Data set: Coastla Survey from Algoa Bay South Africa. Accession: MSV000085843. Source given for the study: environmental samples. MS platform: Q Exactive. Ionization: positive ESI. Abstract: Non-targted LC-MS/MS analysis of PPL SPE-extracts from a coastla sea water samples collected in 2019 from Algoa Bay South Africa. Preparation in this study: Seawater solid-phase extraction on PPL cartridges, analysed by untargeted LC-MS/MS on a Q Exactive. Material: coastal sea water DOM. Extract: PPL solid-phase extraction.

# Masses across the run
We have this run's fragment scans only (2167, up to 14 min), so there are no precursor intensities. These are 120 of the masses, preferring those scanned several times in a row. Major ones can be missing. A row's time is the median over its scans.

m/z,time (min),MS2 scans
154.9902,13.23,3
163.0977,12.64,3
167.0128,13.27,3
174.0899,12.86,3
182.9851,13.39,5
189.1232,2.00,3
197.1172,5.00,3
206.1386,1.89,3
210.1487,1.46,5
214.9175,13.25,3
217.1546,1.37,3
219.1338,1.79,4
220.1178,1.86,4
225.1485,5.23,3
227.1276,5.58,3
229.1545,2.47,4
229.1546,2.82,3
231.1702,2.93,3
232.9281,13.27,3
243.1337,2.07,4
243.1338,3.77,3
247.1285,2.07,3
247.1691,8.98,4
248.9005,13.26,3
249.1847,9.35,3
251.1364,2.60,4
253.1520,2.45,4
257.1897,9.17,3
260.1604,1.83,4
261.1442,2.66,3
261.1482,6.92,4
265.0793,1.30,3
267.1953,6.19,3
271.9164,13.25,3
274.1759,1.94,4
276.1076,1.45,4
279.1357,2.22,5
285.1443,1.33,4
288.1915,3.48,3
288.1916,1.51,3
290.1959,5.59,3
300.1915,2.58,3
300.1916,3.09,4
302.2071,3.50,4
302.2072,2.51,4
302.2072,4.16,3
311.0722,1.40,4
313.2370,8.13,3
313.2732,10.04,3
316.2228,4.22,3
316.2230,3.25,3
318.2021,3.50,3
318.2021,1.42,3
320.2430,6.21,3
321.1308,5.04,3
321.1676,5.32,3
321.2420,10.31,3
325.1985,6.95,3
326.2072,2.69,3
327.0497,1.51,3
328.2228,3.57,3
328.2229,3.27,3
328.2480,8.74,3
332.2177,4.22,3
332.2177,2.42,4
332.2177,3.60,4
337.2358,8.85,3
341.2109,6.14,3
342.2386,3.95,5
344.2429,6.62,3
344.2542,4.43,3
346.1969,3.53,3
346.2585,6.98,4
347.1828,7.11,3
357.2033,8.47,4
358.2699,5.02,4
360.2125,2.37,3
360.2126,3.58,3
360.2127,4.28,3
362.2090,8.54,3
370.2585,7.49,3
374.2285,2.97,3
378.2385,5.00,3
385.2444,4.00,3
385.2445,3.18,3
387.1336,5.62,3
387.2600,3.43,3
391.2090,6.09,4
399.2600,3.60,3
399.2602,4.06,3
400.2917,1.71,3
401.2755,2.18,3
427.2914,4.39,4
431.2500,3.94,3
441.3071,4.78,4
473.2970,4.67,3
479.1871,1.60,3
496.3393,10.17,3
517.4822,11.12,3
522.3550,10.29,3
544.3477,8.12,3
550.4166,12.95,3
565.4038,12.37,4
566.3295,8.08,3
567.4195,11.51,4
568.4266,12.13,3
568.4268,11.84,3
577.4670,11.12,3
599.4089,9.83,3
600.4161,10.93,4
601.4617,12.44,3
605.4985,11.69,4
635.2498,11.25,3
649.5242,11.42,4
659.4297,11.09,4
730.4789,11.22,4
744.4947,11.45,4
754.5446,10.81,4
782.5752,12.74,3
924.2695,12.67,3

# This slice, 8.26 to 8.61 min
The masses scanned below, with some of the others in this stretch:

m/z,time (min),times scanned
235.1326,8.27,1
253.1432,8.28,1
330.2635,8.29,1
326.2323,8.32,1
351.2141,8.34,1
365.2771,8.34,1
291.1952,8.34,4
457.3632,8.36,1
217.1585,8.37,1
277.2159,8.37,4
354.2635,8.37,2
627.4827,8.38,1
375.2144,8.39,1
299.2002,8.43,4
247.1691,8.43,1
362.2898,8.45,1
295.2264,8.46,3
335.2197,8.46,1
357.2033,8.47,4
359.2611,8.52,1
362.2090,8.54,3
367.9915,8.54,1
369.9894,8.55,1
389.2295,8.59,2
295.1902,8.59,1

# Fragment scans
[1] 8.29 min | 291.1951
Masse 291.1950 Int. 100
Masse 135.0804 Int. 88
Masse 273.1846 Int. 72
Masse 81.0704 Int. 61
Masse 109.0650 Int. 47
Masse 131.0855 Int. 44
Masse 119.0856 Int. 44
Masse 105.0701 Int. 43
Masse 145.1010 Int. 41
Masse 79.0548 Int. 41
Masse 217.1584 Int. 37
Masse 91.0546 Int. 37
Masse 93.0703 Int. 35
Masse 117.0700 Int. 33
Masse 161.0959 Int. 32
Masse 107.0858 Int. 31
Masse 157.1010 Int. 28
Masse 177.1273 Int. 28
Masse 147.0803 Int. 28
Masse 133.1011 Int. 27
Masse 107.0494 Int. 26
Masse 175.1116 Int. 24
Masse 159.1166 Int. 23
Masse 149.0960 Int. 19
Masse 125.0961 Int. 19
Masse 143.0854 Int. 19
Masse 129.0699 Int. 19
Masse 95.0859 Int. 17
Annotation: Level 3: related to the [M+H]+ ion of Rupestonic acid, C=C(C(=O)O)C1CCC(C)C2CC(=O)C(C)=C2C1, with +C3H6 (+42.0470 Da). (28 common, 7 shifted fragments) So [M+H]+ of C18H26O3. The scaffold is a hypothesis.
Assigned peaks: 291.1950: C18H27O3+ (precursor); 273.1846: C18H25O2+ loss of H2O; 177.1273: C12H17O+; 161.0959: C11H13O+; 159.1166: C12H15+; 157.1010: C12H13+; 147.0803: C10H11O+; 145.1010: C11H13+; 143.0854: C11H11+; 135.0804: C9H11O+; 133.1011: C10H13+; 131.0855: C10H11+; 129.0699: C10H9+; 125.0961: C8H13O+; 119.0856: C9H11+; 117.0700: C9H9+; 109.0650: C7H9O+; 107.0858: C8H11+; 105.0701: C8H9+; 95.0859: C7H11+; 93.0703: C7H9+; 91.0546: C7H7+; 81.0704: C6H9+; 79.0548: C6H7+

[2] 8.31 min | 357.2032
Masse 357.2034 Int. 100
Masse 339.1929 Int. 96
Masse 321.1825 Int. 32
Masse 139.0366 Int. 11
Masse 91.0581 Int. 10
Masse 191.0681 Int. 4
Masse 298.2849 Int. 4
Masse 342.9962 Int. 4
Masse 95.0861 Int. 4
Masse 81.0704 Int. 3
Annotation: Likely formula C20H30O4 ([M+Na]+, ion C20H30NaO4+). A better scan would help confirm this. Confidence 0.75.
Assigned peaks: 357.2034: C20H30NaO4+ (precursor); 339.1929: C20H28NaO3+ loss of H2O; 191.0681: C9H12NaO3+; 139.0366: C5H8NaO3+

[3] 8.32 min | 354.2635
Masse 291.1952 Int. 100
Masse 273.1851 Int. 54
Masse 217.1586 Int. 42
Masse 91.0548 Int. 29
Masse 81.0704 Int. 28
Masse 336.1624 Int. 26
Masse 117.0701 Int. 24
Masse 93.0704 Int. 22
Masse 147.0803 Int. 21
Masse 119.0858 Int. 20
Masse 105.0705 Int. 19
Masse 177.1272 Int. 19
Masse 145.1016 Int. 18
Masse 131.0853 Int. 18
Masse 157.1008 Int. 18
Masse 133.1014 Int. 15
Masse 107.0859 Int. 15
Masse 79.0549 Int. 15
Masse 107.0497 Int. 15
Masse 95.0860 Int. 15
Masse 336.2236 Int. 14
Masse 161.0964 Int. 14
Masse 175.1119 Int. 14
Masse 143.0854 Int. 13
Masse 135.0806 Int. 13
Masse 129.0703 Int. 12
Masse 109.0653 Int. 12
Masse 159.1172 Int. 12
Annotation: Likely formula C20H32O4 ([M+NH4]+, ion C20H36NO4+). Confidence 0.75.
Assigned peaks: 291.1952: C18H27O3+; 273.1851: C18H25O2+; 177.1272: C12H17O+; 175.1119: C12H15O+; 161.0964: C11H13O+; 159.1172: C12H15+; 157.1008: C12H13+; 147.0803: C10H11O+; 145.1016: C11H13+; 143.0854: C11H11+; 135.0806: C9H11O+; 133.1014: C10H13+; 131.0853: C10H11+; 129.0703: C10H9+; 119.0858: C9H11+; 117.0701: C9H9+; 109.0653: C7H9O+; 107.0859: C8H11+; 107.0497: C7H7O+; 105.0705: C8H9+; 95.0860: C7H11+; 93.0704: C7H9+; 91.0548: C7H7+; 81.0704: C6H9+; 79.0549: C6H7+

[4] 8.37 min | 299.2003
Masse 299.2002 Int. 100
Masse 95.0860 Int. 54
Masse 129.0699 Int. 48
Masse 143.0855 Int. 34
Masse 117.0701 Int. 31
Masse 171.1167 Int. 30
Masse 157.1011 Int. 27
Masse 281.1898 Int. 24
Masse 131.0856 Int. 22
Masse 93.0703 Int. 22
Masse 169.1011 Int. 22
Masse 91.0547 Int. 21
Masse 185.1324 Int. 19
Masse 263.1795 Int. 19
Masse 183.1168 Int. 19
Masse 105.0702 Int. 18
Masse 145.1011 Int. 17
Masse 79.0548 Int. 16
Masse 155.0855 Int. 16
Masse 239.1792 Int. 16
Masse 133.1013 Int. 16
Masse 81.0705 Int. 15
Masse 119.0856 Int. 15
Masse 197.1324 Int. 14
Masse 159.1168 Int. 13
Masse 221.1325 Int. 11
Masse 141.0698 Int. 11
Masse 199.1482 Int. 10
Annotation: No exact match. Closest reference: FA 20:5;O ([M+H-H2O]+ 301.2162), shifted by -2.0157 (-H2). (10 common, 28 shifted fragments) Ion formula C20H27O2+. The scaffold is a hypothesis.
Assigned peaks: 299.2002: C20H27O2+ (precursor); 281.1898: C20H25O+ loss of H2O; 263.1795: C20H23+ loss of 2 H2O; 239.1792: C18H23+ loss of C2H4O2; 221.1325: C17H17+; 199.1482: C15H19+; 197.1324: C15H17+; 185.1324: C14H17+; 183.1168: C14H15+; 171.1167: C13H15+; 169.1011: C13H13+; 159.1168: C12H15+; 157.1011: C12H13+; 155.0855: C12H11+; 145.1011: C11H13+; 143.0855: C11H11+; 141.0698: C11H9+; 133.1013: C10H13+; 131.0856: C10H11+; 129.0699: C10H9+; 119.0856: C9H11+; 117.0701: C9H9+; 105.0702: C8H9+; 95.0860: C7H11+; 93.0703: C7H9+; 91.0547: C7H7+; 81.0705: C6H9+; 79.0548: C6H7+

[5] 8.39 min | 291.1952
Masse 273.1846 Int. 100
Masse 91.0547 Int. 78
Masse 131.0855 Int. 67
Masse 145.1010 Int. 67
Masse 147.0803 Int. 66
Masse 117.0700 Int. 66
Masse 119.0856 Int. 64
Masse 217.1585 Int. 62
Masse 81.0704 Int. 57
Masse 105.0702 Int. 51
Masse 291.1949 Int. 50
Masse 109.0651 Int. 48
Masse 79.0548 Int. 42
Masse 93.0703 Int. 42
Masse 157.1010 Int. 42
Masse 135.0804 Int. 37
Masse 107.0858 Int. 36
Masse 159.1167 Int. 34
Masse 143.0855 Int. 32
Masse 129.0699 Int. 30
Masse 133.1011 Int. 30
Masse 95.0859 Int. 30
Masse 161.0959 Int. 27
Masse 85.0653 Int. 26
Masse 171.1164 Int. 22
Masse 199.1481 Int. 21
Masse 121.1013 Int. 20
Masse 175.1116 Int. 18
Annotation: Ion formula C18H27O3+; adduct and structure open. Confidence 1.00.
Assigned peaks: 291.1949: C18H27O3+ (precursor); 273.1846: C18H25O2+ loss of H2O; 217.1585: C15H21O+ loss of C3H6O2; 199.1481: C15H19+ loss of C3H8O3; 175.1116: C12H15O+; 171.1164: C13H15+; 161.0959: C11H13O+; 159.1167: C12H15+; 157.1010: C12H13+; 147.0803: C10H11O+; 145.1010: C11H13+; 143.0855: C11H11+; 135.0804: C9H11O+; 133.1011: C10H13+; 131.0855: C10H11+; 129.0699: C10H9+; 119.0856: C9H11+; 117.0700: C9H9+; 109.0651: C7H9O+; 107.0858: C8H11+; 105.0702: C8H9+; 95.0859: C7H11+; 93.0703: C7H9+; 91.0547: C7H7+; 85.0653: C5H9O+; 81.0704: C6H9+; 79.0548: C6H7+

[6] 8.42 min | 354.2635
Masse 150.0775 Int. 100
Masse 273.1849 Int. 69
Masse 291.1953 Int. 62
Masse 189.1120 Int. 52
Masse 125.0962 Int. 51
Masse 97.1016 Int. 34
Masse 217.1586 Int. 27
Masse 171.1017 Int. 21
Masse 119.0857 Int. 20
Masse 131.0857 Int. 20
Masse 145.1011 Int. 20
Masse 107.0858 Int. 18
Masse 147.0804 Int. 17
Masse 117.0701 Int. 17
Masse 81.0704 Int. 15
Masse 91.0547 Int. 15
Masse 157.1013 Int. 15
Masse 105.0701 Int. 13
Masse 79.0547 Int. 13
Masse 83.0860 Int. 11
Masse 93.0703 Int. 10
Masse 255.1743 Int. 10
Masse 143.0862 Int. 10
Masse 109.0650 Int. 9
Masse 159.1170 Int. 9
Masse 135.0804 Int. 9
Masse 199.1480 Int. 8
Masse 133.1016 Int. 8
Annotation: Likely formula C20H32O4 ([M+NH4]+, ion C20H36NO4+). Confidence 0.75.
Assigned peaks: 291.1953: C18H27O3+; 273.1849: C18H25O2+; 255.1743: C18H23O+; 189.1120: C9H17O4+; 171.1017: C9H15O3+; 159.1170: C12H15+; 157.1013: C12H13+; 147.0804: C10H11O+; 145.1011: C11H13+; 143.0862: C11H11+; 135.0804: C9H11O+; 133.1016: C10H13+; 131.0857: C10H11+; 125.0962: C8H13O+; 119.0857: C9H11+; 117.0701: C9H9+; 109.0650: C7H9O+; 107.0858: C8H11+; 105.0701: C8H9+; 97.1016: C7H13+; 93.0703: C7H9+; 91.0547: C7H7+; 83.0860: C6H11+; 81.0704: C6H9+; 79.0547: C6H7+

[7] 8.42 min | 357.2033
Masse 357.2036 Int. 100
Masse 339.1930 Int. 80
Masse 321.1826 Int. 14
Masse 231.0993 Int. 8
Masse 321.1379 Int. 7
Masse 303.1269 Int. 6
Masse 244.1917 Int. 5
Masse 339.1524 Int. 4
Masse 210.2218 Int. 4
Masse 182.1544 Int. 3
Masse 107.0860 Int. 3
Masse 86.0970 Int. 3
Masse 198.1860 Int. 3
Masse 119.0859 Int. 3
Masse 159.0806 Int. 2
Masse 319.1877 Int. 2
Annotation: Likely formula C20H30O4 ([M+Na]+, ion C20H30NaO4+). Confidence 0.81.
Assigned peaks: 357.2036: C20H30NaO4+ (precursor); 339.1930: C20H28NaO3+ loss of H2O; 231.0993: C12H16NaO3+

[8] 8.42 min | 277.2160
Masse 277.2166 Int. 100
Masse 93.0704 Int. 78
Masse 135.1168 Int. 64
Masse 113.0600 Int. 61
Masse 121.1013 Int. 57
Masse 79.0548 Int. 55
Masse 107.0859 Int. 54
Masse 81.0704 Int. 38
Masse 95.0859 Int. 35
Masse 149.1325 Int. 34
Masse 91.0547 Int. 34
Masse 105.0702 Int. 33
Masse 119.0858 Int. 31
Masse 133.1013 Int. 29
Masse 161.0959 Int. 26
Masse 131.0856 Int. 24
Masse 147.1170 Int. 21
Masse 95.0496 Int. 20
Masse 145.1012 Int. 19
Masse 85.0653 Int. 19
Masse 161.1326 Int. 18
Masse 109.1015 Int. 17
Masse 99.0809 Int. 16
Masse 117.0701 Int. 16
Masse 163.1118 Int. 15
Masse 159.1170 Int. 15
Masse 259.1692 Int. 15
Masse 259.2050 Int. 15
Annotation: Ion formula C18H29O2+; adduct and structure open. Confidence 1.00. Class: Fatty Acyls.
Assigned peaks: 277.2166: C18H29O2+ (precursor); 259.2050: C18H27O+ loss of H2O; 163.1118: C11H15O+; 161.1326: C12H17+; 161.0959: C11H13O+; 159.1170: C12H15+; 149.1325: C11H17+; 147.1170: C11H15+; 145.1012: C11H13+; 135.1168: C10H15+; 133.1013: C10H13+; 131.0856: C10H11+; 119.0858: C9H11+; 117.0701: C9H9+; 113.0600: C6H9O2+; 109.1015: C8H13+; 107.0859: C8H11+; 105.0702: C8H9+; 99.0809: C6H11O+; 95.0859: C7H11+; 95.0496: C6H7O+; 93.0704: C7H9+; 91.0547: C7H7+; 85.0653: C5H9O+; 81.0704: C6H9+; 79.0548: C6H7+

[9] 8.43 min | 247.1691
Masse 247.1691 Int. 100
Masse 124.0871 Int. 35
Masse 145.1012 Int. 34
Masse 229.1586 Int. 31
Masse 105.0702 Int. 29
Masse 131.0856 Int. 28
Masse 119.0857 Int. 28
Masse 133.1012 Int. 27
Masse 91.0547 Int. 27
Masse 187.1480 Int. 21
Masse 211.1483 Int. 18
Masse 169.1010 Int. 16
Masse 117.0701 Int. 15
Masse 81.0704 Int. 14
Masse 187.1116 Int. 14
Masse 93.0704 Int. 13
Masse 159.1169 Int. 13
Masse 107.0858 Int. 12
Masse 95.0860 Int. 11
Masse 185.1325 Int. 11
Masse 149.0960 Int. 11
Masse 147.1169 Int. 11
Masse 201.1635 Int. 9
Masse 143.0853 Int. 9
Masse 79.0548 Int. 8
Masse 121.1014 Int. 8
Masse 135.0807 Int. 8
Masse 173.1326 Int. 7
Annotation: Ion formula C16H23O2+; adduct and structure open. Confidence 1.00.
Assigned peaks: 247.1691: C16H23O2+ (precursor); 229.1586: C16H21O+ loss of H2O; 211.1483: C16H19+ loss of 2 H2O; 201.1635: C15H21+ loss of CH2O2; 187.1480: C14H19+ loss of C2H4O2; 187.1116: C13H15O+ loss of C3H8O; 185.1325: C14H17+ loss of C2H6O2; 173.1326: C13H17+ loss of C3H6O2; 169.1010: C13H13+; 159.1169: C12H15+ loss of C4H8O2; 149.0960: C10H13O+ loss of C6H10O; 147.1169: C11H15+; 145.1012: C11H13+; 143.0853: C11H11+; 135.0807: C9H11O+; 133.1012: C10H13+; 131.0856: C10H11+; 119.0857: C9H11+; 117.0701: C9H9+; 107.0858: C8H11+; 105.0702: C8H9+; 95.0860: C7H11+; 93.0704: C7H9+; 91.0547: C7H7+; 81.0704: C6H9+; 79.0548: C6H7+

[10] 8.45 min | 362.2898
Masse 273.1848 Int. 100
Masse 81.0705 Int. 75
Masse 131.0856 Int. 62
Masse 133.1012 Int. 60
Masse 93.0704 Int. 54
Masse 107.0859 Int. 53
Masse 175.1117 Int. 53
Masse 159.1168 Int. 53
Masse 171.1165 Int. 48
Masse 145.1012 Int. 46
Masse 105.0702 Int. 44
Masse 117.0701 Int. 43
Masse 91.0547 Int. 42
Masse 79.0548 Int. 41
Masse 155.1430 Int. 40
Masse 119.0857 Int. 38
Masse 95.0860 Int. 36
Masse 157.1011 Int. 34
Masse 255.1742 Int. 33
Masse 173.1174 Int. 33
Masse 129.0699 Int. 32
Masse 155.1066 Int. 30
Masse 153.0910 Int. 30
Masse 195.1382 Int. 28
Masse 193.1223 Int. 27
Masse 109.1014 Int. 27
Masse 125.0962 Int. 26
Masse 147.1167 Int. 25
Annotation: Fragments with one fitting formula: 173.1174 C9H17O3+, 159.1168 C12H15+, 157.1011 C12H13+, 155.1430 C10H19O+, 155.1066 C9H15O2+, 147.1167 C11H15+, 145.1012 C11H13+, 133.1012 C10H13+, 131.0856 C10H11+, 129.0699 C10H9+, 125.0962 C8H13O+, 119.0857 C9H11+, 117.0701 C9H9+, 109.1014 C8H13+, 107.0859 C8H11+, 105.0702 C8H9+, 95.0860 C7H11+, 93.0704 C7H9+, 91.0547 C7H7+, 81.0705 C6H9+, 79.0548 C6H7+. Often a marker: 91.0547 (benzyl or tropylium); isomers are possible. No formula scored well. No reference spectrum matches.

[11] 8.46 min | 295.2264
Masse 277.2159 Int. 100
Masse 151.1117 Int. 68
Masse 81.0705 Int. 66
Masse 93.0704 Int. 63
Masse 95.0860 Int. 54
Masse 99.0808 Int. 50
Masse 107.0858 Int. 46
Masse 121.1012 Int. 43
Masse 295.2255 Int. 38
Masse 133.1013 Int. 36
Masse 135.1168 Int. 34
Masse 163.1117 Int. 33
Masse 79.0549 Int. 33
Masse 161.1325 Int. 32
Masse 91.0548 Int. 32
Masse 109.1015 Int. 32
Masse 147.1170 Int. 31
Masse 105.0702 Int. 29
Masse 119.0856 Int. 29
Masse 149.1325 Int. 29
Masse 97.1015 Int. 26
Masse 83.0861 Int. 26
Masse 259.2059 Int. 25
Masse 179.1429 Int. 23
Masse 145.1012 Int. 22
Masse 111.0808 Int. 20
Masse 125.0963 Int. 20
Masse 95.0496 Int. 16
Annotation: Ion formula C18H31O3+; adduct and structure open. Confidence 1.00.
Assigned peaks: 295.2255: C18H31O3+ (precursor); 277.2159: C18H29O2+ loss of H2O; 259.2059: C18H27O+ loss of 2 H2O; 179.1429: C12H19O+; 163.1117: C11H15O+; 161.1325: C12H17+; 151.1117: C10H15O+; 149.1325: C11H17+; 147.1170: C11H15+; 145.1012: C11H13+; 135.1168: C10H15+; 133.1013: C10H13+; 125.0963: C8H13O+; 119.0856: C9H11+; 111.0808: C7H11O+; 109.1015: C8H13+; 107.0858: C8H11+; 105.0702: C8H9+; 99.0808: C6H11O+; 97.1015: C7H13+; 95.0860: C7H11+; 95.0496: C6H7O+; 93.0704: C7H9+; 91.0548: C7H7+; 83.0861: C6H11+; 81.0705: C6H9+; 79.0549: C6H7+

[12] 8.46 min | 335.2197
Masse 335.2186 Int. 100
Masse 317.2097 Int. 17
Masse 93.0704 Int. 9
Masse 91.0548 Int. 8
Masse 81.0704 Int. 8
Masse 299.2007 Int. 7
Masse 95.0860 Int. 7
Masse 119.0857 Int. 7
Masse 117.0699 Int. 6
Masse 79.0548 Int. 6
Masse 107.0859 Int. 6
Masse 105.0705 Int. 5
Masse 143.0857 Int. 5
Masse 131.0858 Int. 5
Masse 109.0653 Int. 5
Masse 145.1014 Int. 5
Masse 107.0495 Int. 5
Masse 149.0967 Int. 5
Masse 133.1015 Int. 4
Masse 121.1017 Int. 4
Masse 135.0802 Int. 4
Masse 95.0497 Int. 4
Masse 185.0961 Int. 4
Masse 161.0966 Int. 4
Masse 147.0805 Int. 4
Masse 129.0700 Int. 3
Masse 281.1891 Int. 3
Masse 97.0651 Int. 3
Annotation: Neutral losses: H2O to 317.2097, 3 H2O to 281.1891. Fragments with one fitting formula: 135.0802 C9H11O+, 133.1015 C10H13+, 131.0858 C10H11+, 129.0700 C10H9+, 119.0857 C9H11+, 117.0699 C9H9+, 109.0653 C7H9O+, 107.0859 C8H11+, 107.0495 C7H7O+, 105.0705 C8H9+, 97.0651 C6H9O+, 95.0860 C7H11+, 95.0497 C6H7O+, 93.0704 C7H9+, 91.0548 C7H7+, 81.0704 C6H9+, 79.0548 C6H7+. Often a marker: 91.0548 (benzyl or tropylium); isomers are possible. Tentative formulas, best first: C18H32NaO4+ 0.19. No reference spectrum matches.

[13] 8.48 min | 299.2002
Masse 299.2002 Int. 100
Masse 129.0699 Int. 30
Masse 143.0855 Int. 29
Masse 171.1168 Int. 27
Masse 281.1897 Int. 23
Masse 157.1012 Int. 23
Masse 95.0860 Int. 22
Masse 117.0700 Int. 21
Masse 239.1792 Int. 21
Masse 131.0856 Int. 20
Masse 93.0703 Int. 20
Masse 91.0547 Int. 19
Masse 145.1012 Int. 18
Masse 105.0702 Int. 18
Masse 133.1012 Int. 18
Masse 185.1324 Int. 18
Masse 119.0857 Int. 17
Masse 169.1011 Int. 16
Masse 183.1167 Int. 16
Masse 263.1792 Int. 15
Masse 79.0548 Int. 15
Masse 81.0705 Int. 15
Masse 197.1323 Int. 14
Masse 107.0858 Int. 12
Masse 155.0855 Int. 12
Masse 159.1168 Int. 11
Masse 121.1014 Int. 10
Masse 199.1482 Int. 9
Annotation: Ion formula C20H27O2+; adduct and structure open. Confidence 1.00.
Assigned peaks: 299.2002: C20H27O2+ (precursor); 281.1897: C20H25O+ loss of H2O; 263.1792: C20H23+ loss of 2 H2O; 239.1792: C18H23+ loss of C2H4O2; 199.1482: C15H19+; 197.1323: C15H17+; 185.1324: C14H17+; 183.1167: C14H15+; 171.1168: C13H15+; 169.1011: C13H13+; 159.1168: C12H15+; 157.1012: C12H13+; 155.0855: C12H11+; 145.1012: C11H13+; 143.0855: C11H11+; 133.1012: C10H13+; 131.0856: C10H11+; 129.0699: C10H9+; 119.0857: C9H11+; 117.0700: C9H9+; 107.0858: C8H11+; 105.0702: C8H9+; 95.0860: C7H11+; 93.0703: C7H9+; 91.0547: C7H7+; 81.0705: C6H9+; 79.0548: C6H7+

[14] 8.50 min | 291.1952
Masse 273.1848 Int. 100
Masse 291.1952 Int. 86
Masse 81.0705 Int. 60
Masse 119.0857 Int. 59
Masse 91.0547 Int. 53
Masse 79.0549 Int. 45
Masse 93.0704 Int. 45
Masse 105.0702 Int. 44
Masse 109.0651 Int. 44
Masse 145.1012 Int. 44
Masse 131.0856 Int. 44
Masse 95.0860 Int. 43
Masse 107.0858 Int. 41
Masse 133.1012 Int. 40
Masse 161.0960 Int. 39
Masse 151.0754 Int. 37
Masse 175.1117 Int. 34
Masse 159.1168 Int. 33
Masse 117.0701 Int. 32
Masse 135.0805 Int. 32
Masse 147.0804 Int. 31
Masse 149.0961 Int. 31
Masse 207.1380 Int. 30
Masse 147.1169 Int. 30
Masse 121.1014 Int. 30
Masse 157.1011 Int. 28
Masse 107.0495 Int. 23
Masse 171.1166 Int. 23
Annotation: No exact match. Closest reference: FA 18:4+1O, CCC=CCC1C(=O)C=CC1CCCCCCCC(=O)O ([M+H-H2O]+ 275.2006), shifted by +15.9949 (+O). 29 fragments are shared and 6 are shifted. Ion formula C18H27O3+. Reads as an extra oxygen (hydroxylated or oxidized form). The scaffold is a hypothesis.
Assigned peaks: 291.1952: C18H27O3+ (precursor); 273.1848: C18H25O2+ loss of H2O; 207.1380: C13H19O2+ loss of C5H8O; 175.1117: C12H15O+; 171.1166: C13H15+; 161.0960: C11H13O+; 159.1168: C12H15+; 157.1011: C12H13+; 151.0754: C9H11O2+; 149.0961: C10H13O+; 147.1169: C11H15+; 147.0804: C10H11O+; 145.1012: C11H13+; 135.0805: C9H11O+; 133.1012: C10H13+; 131.0856: C10H11+; 119.0857: C9H11+; 117.0701: C9H9+; 109.0651: C7H9O+; 107.0858: C8H11+; 107.0495: C7H7O+; 105.0702: C8H9+; 95.0860: C7H11+; 93.0704: C7H9+; 91.0547: C7H7+; 81.0705: C6H9+; 79.0549: C6H7+

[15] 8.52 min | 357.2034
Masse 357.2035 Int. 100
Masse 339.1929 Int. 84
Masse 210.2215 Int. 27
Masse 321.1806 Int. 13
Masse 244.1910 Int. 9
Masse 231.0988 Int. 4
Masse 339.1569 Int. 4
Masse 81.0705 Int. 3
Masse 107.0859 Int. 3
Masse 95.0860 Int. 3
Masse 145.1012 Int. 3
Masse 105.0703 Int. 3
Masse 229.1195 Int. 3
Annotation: Likely formula C20H30O4 ([M+Na]+, ion C20H30NaO4+). Confidence 0.79.
Assigned peaks: 357.2035: C20H30NaO4+ (precursor); 339.1929: C20H28NaO3+ loss of H2O; 231.0988: C12H16NaO3+; 81.0705: C6H9+

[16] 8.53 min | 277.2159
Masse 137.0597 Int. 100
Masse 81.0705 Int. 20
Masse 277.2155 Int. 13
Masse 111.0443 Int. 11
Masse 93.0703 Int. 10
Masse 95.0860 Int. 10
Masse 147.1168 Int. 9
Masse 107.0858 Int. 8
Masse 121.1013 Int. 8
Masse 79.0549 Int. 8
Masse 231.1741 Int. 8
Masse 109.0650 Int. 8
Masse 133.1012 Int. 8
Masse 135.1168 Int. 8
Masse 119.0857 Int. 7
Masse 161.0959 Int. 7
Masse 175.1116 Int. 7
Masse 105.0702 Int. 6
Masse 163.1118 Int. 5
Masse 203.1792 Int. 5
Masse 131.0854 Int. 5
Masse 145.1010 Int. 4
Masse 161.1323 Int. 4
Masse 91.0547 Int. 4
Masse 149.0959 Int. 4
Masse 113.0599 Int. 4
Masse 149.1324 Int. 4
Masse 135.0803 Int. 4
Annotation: Ion formula C18H29O2+; adduct and structure open. Confidence 1.00.
Assigned peaks: 277.2155: C18H29O2+ (precursor); 231.1741: C16H23O+ loss of C2H6O; 203.1792: C15H23+ loss of C3H6O2; 175.1116: C12H15O+; 163.1118: C11H15O+; 161.1323: C12H17+; 161.0959: C11H13O+; 149.1324: C11H17+; 149.0959: C10H13O+; 147.1168: C11H15+; 145.1010: C11H13+; 137.0597: C8H9O2+; 135.1168: C10H15+; 135.0803: C9H11O+; 133.1012: C10H13+; 131.0854: C10H11+; 119.0857: C9H11+; 113.0599: C6H9O2+; 111.0443: C6H7O2+; 109.0650: C7H9O+; 107.0858: C8H11+; 105.0702: C8H9+; 95.0860: C7H11+; 93.0703: C7H9+; 91.0547: C7H7+; 81.0705: C6H9+; 79.0549: C6H7+

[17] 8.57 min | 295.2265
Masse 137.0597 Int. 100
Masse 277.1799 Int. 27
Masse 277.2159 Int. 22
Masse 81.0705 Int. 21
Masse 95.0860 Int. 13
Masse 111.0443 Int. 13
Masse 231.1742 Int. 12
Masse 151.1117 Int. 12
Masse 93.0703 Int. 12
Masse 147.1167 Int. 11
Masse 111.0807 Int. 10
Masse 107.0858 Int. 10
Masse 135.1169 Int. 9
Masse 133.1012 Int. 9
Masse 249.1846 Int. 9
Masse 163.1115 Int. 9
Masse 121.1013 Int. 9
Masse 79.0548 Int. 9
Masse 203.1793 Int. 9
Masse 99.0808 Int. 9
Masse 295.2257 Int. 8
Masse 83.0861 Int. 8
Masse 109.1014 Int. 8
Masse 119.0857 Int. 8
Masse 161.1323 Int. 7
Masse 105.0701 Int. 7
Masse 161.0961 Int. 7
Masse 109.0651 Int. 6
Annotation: Ion formula C18H31O3+; adduct and structure open. Confidence 1.00.
Assigned peaks: 295.2257: C18H31O3+ (precursor); 277.2159: C18H29O2+ loss of H2O; 249.1846: C16H25O2+ loss of C2H6O; 231.1742: C16H23O+; 203.1793: C15H23+ loss of C3H8O3; 163.1115: C11H15O+; 161.1323: C12H17+; 161.0961: C11H13O+; 151.1117: C10H15O+; 147.1167: C11H15+; 137.0597: C8H9O2+; 135.1169: C10H15+; 133.1012: C10H13+; 119.0857: C9H11+; 111.0807: C7H11O+; 111.0443: C6H7O2+; 109.1014: C8H13+; 109.0651: C7H9O+; 107.0858: C8H11+; 105.0701: C8H9+; 99.0808: C6H11O+; 95.0860: C7H11+; 93.0703: C7H9+; 83.0861: C6H11+; 81.0705: C6H9+; 79.0548: C6H7+

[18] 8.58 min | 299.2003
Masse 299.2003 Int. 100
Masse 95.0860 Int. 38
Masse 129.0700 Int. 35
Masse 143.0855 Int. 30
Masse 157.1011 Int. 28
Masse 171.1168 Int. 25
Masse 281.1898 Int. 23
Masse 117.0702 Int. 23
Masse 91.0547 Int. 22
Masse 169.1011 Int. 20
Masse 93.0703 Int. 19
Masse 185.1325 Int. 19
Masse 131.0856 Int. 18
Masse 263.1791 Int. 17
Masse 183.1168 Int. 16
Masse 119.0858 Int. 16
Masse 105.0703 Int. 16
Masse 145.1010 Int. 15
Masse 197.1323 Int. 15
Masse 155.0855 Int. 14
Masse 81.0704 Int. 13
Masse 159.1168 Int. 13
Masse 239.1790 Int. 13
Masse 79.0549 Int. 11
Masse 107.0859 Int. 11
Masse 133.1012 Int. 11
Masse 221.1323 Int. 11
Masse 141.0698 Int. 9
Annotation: Ion formula C20H27O2+; adduct and structure open. Confidence 1.00.
Assigned peaks: 299.2003: C20H27O2+ (precursor); 281.1898: C20H25O+ loss of H2O; 263.1791: C20H23+ loss of 2 H2O; 239.1790: C18H23+ loss of C2H4O2; 221.1323: C17H17+; 197.1323: C15H17+; 185.1325: C14H17+; 183.1168: C14H15+; 171.1168: C13H15+; 169.1011: C13H13+; 159.1168: C12H15+; 157.1011: C12H13+; 155.0855: C12H11+; 145.1010: C11H13+; 143.0855: C11H11+; 141.0698: C11H9+; 133.1012: C10H13+; 131.0856: C10H11+; 129.0700: C10H9+; 119.0858: C9H11+; 117.0702: C9H9+; 107.0859: C8H11+; 105.0703: C8H9+; 95.0860: C7H11+; 93.0703: C7H9+; 91.0547: C7H7+; 81.0704: C6H9+; 79.0549: C6H7+

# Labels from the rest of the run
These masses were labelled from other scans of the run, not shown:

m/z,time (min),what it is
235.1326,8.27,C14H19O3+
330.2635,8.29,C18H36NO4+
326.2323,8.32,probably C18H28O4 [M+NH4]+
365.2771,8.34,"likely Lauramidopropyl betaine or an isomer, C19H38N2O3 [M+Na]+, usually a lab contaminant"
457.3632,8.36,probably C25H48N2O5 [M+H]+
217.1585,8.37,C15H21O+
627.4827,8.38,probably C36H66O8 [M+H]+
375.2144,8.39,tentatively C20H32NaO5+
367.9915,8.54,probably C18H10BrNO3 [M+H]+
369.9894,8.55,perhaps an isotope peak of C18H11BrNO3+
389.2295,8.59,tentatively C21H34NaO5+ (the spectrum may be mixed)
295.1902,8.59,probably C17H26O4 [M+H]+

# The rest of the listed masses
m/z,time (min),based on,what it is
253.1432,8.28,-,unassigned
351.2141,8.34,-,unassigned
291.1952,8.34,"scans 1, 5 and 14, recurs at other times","probably C18H26O3 [M+H]+ (perhaps background, or a peak's tail)"
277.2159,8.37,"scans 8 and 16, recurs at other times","C18H29O2+ (perhaps background, or a peak's tail)"
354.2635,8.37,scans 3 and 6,probably C20H32O4 [M+NH4]+
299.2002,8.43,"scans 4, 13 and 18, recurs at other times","C20H27O2+ (perhaps background, or a peak's tail)"
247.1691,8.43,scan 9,C16H23O2+
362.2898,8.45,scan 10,unassigned
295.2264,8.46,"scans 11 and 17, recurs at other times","C18H31O3+ (perhaps background, or a peak's tail)"
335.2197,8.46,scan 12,unassigned
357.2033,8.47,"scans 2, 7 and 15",probably C20H30O4 [M+Na]+
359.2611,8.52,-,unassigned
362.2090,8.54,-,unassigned